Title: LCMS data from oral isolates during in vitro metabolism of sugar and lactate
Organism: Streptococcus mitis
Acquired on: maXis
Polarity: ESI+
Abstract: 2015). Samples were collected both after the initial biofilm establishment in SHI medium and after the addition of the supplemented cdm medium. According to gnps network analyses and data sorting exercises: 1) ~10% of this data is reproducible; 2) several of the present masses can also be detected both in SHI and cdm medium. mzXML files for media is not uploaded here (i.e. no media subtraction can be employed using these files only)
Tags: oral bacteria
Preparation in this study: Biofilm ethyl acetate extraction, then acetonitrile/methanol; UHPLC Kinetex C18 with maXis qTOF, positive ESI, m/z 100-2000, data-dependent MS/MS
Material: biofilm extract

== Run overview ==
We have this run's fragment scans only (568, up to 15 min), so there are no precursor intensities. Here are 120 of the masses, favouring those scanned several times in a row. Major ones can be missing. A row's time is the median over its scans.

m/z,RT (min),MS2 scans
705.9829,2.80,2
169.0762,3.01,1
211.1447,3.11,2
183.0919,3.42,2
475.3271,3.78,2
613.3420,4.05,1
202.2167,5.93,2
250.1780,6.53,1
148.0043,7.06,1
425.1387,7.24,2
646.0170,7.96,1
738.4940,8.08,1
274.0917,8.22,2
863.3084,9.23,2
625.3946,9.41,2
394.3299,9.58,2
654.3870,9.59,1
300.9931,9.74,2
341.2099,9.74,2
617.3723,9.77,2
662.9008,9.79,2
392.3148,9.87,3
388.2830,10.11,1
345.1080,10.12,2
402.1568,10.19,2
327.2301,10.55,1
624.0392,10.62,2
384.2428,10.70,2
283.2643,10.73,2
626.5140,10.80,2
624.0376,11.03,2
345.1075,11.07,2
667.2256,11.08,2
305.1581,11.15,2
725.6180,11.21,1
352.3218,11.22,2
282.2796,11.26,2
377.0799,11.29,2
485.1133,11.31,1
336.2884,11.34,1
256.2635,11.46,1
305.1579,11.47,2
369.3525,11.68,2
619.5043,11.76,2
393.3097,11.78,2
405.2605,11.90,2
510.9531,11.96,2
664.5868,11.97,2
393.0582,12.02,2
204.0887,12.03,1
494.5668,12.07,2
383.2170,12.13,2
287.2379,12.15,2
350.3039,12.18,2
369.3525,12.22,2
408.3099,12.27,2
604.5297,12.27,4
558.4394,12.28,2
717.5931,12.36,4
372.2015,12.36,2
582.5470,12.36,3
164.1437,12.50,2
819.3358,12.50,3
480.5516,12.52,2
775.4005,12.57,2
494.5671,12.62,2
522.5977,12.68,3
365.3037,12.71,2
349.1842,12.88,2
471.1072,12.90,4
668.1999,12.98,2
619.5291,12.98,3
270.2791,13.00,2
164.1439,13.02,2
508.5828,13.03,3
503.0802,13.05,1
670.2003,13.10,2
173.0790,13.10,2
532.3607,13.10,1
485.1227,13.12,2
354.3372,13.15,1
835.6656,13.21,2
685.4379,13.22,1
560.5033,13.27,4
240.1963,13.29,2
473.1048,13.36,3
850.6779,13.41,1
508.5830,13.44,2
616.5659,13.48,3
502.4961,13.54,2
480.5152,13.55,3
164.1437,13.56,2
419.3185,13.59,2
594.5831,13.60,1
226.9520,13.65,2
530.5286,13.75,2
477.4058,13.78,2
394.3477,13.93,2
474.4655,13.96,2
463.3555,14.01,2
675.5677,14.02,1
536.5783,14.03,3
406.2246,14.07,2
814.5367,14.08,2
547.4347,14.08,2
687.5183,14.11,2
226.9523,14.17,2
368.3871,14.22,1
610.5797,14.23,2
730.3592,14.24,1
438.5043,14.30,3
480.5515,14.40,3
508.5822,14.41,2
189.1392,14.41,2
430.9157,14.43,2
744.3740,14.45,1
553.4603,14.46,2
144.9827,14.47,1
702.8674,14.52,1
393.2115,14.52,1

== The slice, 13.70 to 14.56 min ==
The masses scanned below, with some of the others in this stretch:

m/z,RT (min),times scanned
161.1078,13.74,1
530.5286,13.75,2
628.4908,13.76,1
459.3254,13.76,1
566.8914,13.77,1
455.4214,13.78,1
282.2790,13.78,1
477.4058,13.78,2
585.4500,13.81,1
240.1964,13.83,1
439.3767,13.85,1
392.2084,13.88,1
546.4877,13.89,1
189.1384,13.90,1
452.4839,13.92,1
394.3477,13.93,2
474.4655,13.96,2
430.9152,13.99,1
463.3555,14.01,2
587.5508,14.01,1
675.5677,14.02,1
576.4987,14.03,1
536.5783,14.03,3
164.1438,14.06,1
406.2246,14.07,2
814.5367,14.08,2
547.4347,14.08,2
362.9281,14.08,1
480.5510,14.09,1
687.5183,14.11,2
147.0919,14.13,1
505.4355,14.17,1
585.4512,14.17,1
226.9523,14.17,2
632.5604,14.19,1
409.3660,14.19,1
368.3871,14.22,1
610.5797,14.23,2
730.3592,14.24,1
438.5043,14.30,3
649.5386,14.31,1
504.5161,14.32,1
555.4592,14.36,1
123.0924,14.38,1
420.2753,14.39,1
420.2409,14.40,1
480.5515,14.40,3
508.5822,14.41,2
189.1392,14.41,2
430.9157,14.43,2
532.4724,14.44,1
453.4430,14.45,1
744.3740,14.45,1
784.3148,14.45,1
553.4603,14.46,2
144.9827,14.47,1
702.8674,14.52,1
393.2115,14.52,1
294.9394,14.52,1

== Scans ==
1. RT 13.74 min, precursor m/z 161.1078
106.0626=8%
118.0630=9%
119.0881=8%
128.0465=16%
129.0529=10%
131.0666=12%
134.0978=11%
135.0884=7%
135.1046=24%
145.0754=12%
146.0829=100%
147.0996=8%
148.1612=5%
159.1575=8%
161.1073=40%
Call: Best ion formula, uncertain: C10H13N2+.
Fragment ions: 118.0630: C8H8N+ (loss of C2H5N); 134.0978: C9H12N+ (loss of HCN); 145.0754: C9H9N2+ (loss of CH4); 161.1073: C10H13N2+ precursor

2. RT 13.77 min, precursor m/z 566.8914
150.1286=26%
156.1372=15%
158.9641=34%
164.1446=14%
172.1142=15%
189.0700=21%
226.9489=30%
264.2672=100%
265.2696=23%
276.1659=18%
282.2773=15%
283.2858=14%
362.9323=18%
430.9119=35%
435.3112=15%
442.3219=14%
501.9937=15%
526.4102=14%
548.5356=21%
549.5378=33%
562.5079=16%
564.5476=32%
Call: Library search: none. No confident formula. Low-mass fragments fit 164.1446 C11H18N+, 150.1286 C10H16N+.

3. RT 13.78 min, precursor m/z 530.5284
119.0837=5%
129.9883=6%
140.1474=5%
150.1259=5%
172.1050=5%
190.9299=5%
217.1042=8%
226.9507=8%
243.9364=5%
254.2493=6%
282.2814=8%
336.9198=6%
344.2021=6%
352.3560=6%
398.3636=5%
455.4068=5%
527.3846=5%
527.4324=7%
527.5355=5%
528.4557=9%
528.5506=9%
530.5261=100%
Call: Best ion formula, uncertain: C34H69NNaO+. This ion alone may not settle the call.

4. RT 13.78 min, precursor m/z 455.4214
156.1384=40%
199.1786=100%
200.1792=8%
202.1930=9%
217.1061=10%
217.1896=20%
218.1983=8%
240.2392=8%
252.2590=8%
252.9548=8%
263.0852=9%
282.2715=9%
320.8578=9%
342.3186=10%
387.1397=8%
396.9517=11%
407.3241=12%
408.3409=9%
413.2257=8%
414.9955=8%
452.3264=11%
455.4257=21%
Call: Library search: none. Candidate ion formulas, none certain: C27H55N2O3+ 0.20.

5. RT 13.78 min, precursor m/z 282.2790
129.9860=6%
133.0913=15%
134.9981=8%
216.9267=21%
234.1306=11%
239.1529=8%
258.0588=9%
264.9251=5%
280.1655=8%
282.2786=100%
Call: Best ion formula, uncertain: C18H36NO+. This scan alone may not settle the call.

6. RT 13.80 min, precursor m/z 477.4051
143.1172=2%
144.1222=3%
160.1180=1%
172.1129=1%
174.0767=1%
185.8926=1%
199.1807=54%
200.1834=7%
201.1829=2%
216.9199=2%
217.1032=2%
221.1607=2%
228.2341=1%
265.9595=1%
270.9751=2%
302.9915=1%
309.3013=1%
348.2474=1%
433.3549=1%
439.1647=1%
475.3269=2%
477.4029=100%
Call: Best ion formula, uncertain: C27H54N2NaO3+.
Fragment ions: 143.1172: C7H15N2O+; 199.1807: C11H23N2O+; 477.4029: C27H54N2NaO3+ precursor

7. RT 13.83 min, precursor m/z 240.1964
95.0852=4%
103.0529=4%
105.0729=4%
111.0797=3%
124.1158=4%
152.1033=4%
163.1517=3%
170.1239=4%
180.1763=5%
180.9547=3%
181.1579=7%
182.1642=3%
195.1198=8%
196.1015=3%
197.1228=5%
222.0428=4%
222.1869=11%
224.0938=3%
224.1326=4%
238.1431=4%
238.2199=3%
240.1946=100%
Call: Best ion formula, uncertain: C14H26NO2+.

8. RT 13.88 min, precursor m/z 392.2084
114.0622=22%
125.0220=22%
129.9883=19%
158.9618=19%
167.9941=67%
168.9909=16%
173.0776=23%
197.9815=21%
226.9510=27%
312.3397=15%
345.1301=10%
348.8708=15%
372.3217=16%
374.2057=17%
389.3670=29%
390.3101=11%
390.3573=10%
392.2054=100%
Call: Best ion formula, uncertain: C22H34NOS2+. This scan alone may not settle the call. Some main peaks are unassigned, so the spectrum may be mixed.

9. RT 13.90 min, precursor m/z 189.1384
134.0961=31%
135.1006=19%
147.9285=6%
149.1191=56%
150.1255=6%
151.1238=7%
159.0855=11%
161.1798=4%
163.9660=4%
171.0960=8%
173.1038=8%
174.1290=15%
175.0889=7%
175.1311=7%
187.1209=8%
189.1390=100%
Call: Ion formula C12H17N2+; adduct and structure open. This scan alone may not settle the call.

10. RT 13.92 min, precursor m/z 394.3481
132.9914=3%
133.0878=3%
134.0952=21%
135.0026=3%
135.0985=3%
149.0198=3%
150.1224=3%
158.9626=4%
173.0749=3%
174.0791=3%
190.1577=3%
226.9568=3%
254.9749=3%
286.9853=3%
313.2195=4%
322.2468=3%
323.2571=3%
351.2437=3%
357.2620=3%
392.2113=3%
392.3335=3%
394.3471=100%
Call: Ion formula C28H44N+; adduct and structure open. This scan alone may not settle the call.

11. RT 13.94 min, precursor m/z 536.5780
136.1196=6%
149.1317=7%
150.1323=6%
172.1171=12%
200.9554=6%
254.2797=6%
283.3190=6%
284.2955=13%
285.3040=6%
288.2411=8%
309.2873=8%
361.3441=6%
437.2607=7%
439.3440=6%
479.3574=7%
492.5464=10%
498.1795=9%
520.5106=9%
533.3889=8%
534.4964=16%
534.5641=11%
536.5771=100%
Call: Best ion formula, uncertain: C36H74NO+. This scan alone may not settle the call.

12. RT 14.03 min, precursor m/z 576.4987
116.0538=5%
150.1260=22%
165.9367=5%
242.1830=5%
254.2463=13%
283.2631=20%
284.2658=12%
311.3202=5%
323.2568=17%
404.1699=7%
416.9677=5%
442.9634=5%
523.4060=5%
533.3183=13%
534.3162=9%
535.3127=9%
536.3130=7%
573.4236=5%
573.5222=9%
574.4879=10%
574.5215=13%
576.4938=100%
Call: Best ion formula, uncertain: C34H67NNaO4+. This ion alone may not settle the call.

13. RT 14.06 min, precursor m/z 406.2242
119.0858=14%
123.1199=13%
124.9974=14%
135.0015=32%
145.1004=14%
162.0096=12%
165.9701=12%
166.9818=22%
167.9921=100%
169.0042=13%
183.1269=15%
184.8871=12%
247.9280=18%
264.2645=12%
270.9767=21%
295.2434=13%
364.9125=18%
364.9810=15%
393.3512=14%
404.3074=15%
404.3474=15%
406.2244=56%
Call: Best ion formula, uncertain: C22H32NO6+. Some main peaks are unassigned, so the spectrum may be mixed.

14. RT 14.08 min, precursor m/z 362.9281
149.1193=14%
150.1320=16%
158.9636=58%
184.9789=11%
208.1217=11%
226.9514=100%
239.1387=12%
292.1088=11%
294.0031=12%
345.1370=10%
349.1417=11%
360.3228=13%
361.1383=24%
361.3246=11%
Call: Reads as salt cluster ion. This scan alone may not settle the call.

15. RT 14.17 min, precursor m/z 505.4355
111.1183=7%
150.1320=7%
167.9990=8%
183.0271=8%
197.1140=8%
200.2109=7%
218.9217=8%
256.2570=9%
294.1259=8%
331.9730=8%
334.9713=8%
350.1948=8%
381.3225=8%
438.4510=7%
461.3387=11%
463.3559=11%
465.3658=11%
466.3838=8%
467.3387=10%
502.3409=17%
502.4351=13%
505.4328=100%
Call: Best ion formula, uncertain: C29H58N2NaO3+. This scan alone may not settle the call.

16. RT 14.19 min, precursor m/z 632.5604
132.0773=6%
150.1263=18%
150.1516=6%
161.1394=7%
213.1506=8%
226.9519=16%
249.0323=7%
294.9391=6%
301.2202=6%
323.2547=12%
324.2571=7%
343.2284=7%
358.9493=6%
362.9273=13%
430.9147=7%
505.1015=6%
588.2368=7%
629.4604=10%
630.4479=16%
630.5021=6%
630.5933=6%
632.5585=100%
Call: Best ion formula, uncertain: C38H75NNaO4+. This ion alone may not settle the call.

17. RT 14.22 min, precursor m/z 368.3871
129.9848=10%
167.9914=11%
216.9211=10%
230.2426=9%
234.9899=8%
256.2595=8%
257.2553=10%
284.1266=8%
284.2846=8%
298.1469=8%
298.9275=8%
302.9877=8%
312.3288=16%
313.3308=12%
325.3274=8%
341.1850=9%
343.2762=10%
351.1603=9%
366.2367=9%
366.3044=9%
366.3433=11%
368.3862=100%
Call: Best ion formula, uncertain: C24H50NO+. This scan alone may not settle the call.

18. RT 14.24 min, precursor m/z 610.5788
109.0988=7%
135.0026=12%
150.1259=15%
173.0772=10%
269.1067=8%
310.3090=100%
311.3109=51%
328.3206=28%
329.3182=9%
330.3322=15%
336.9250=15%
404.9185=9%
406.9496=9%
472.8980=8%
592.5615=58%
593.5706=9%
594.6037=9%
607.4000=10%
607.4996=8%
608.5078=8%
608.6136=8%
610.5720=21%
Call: Ion C38H76NO4+, likely [M+H]+ of C38H75NO4; structure open. Likely class: Sphingolipids.
Fragment ions: 150.1259: C10H16N+; 310.3090: C20H40NO+; 328.3206: C20H42NO2+; 329.3182: C24H41+; 330.3322: C20H44NO2+; 592.5615: C38H74NO3+ (loss of H2O); 610.5720: C38H76NO4+ precursor

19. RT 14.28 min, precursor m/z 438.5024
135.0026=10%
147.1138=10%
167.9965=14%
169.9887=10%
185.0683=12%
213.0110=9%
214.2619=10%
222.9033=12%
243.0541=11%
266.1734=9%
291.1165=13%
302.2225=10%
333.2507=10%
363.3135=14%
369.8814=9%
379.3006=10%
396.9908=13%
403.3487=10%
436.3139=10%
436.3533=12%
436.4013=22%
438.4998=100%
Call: Best ion formula, uncertain: C30H64N+. This scan alone may not settle the call. Some main peaks are unassigned, so the spectrum may be mixed.

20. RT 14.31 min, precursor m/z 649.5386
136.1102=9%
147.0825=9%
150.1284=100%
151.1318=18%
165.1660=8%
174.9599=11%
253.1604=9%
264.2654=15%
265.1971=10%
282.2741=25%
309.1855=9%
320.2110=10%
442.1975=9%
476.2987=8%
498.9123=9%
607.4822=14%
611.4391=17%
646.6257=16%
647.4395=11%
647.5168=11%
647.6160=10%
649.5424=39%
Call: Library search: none. No confident formula. Low-mass fragments fit 150.1284 C10H16N+.

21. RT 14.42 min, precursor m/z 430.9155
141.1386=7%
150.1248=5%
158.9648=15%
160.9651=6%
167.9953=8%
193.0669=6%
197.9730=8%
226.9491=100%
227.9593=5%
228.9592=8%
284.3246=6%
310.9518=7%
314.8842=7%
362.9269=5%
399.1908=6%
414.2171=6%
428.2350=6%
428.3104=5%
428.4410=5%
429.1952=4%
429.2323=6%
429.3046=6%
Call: Reads as salt cluster ion. This scan alone may not settle the call.

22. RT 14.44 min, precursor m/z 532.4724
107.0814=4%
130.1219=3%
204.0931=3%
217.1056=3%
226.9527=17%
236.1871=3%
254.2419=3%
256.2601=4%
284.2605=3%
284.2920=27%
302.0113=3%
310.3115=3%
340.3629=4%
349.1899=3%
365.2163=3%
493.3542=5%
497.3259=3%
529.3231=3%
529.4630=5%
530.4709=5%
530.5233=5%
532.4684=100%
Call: Best ion formula, uncertain: C32H63NNaO3+. This ion alone may not settle the call.

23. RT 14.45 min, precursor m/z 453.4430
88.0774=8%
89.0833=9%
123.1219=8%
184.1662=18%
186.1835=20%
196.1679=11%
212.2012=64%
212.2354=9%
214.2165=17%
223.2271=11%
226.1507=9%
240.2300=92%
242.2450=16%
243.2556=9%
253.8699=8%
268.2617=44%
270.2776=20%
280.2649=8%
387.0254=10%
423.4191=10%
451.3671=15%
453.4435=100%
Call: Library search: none. Candidate ion formulas, none certain: C28H57N2O2+ 0.28.

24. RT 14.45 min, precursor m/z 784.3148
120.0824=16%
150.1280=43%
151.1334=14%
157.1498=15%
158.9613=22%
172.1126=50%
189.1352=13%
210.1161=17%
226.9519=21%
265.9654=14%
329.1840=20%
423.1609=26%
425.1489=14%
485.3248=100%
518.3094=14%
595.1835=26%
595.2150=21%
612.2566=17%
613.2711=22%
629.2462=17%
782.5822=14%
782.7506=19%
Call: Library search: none. No confident formula. Low-mass fragments fit 150.1280 C10H16N+.

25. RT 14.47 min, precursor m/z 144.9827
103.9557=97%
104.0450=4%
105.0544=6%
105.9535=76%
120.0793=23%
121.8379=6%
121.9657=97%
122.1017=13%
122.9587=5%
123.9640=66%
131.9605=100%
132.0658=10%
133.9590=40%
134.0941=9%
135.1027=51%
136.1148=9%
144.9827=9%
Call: Reads as inorganic or metal-containing ion.

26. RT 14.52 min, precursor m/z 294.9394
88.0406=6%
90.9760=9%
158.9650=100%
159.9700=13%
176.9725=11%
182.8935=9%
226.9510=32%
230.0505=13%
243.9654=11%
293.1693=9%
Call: Reads as salt cluster ion.

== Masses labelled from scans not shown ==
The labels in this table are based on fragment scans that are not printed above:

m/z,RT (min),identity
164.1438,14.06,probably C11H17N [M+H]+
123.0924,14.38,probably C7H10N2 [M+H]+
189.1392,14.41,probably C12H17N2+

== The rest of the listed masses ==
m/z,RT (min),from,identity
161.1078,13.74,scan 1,tentatively C10H13N2+
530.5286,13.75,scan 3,tentatively C34H69NNaO+
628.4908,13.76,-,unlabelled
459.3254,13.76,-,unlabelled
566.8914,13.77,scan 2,unlabelled
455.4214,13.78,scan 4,unlabelled
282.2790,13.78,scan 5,tentatively C18H36NO+
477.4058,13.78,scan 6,tentatively C27H54N2NaO3+
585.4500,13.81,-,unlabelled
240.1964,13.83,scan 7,tentatively C14H26NO2+
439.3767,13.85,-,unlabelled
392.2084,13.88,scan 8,tentatively C22H34NOS2+ (the spectrum may be mixed)
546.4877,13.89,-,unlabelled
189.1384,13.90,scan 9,probably C12H17N2+
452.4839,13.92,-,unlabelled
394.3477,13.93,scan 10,probably C28H44N+
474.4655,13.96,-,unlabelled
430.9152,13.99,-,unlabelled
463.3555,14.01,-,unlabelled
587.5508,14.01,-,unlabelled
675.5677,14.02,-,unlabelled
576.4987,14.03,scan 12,tentatively C34H67NNaO4+
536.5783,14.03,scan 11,tentatively C36H74NO+
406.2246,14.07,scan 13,tentatively C22H32NO6+ (the spectrum may be mixed)
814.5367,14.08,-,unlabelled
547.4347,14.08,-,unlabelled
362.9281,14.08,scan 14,probably a salt cluster ion
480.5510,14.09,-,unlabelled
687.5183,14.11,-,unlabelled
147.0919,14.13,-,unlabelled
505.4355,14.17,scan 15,tentatively C29H58N2NaO3+
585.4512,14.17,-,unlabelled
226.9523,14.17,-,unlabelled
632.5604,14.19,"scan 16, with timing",probably [M+Na]+ of the molecule that gives 610.5797 (C38H75NO4)
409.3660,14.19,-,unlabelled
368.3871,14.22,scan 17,tentatively C24H50NO+
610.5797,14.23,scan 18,probably C38H75NO4 [M+H]+
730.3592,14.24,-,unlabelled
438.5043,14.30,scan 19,tentatively C30H64N+ (the spectrum may be mixed)
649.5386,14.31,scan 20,unlabelled
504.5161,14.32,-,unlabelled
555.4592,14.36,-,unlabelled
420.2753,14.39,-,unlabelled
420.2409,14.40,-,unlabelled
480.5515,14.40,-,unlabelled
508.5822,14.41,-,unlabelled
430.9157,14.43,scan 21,probably a salt cluster ion
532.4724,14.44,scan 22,tentatively C32H63NNaO3+
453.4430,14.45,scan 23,unlabelled
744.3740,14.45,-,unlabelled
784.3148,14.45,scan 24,unlabelled
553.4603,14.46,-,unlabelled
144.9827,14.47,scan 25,probably an inorganic or metal-containing ion
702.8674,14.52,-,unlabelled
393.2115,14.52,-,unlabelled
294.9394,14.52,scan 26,probably a salt cluster ion

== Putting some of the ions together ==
- At 14.23 min, 2 masses probably come from one molecule, C38H75NO4: 610.5797 [M+H]+ and 632.5604 [M+Na]+.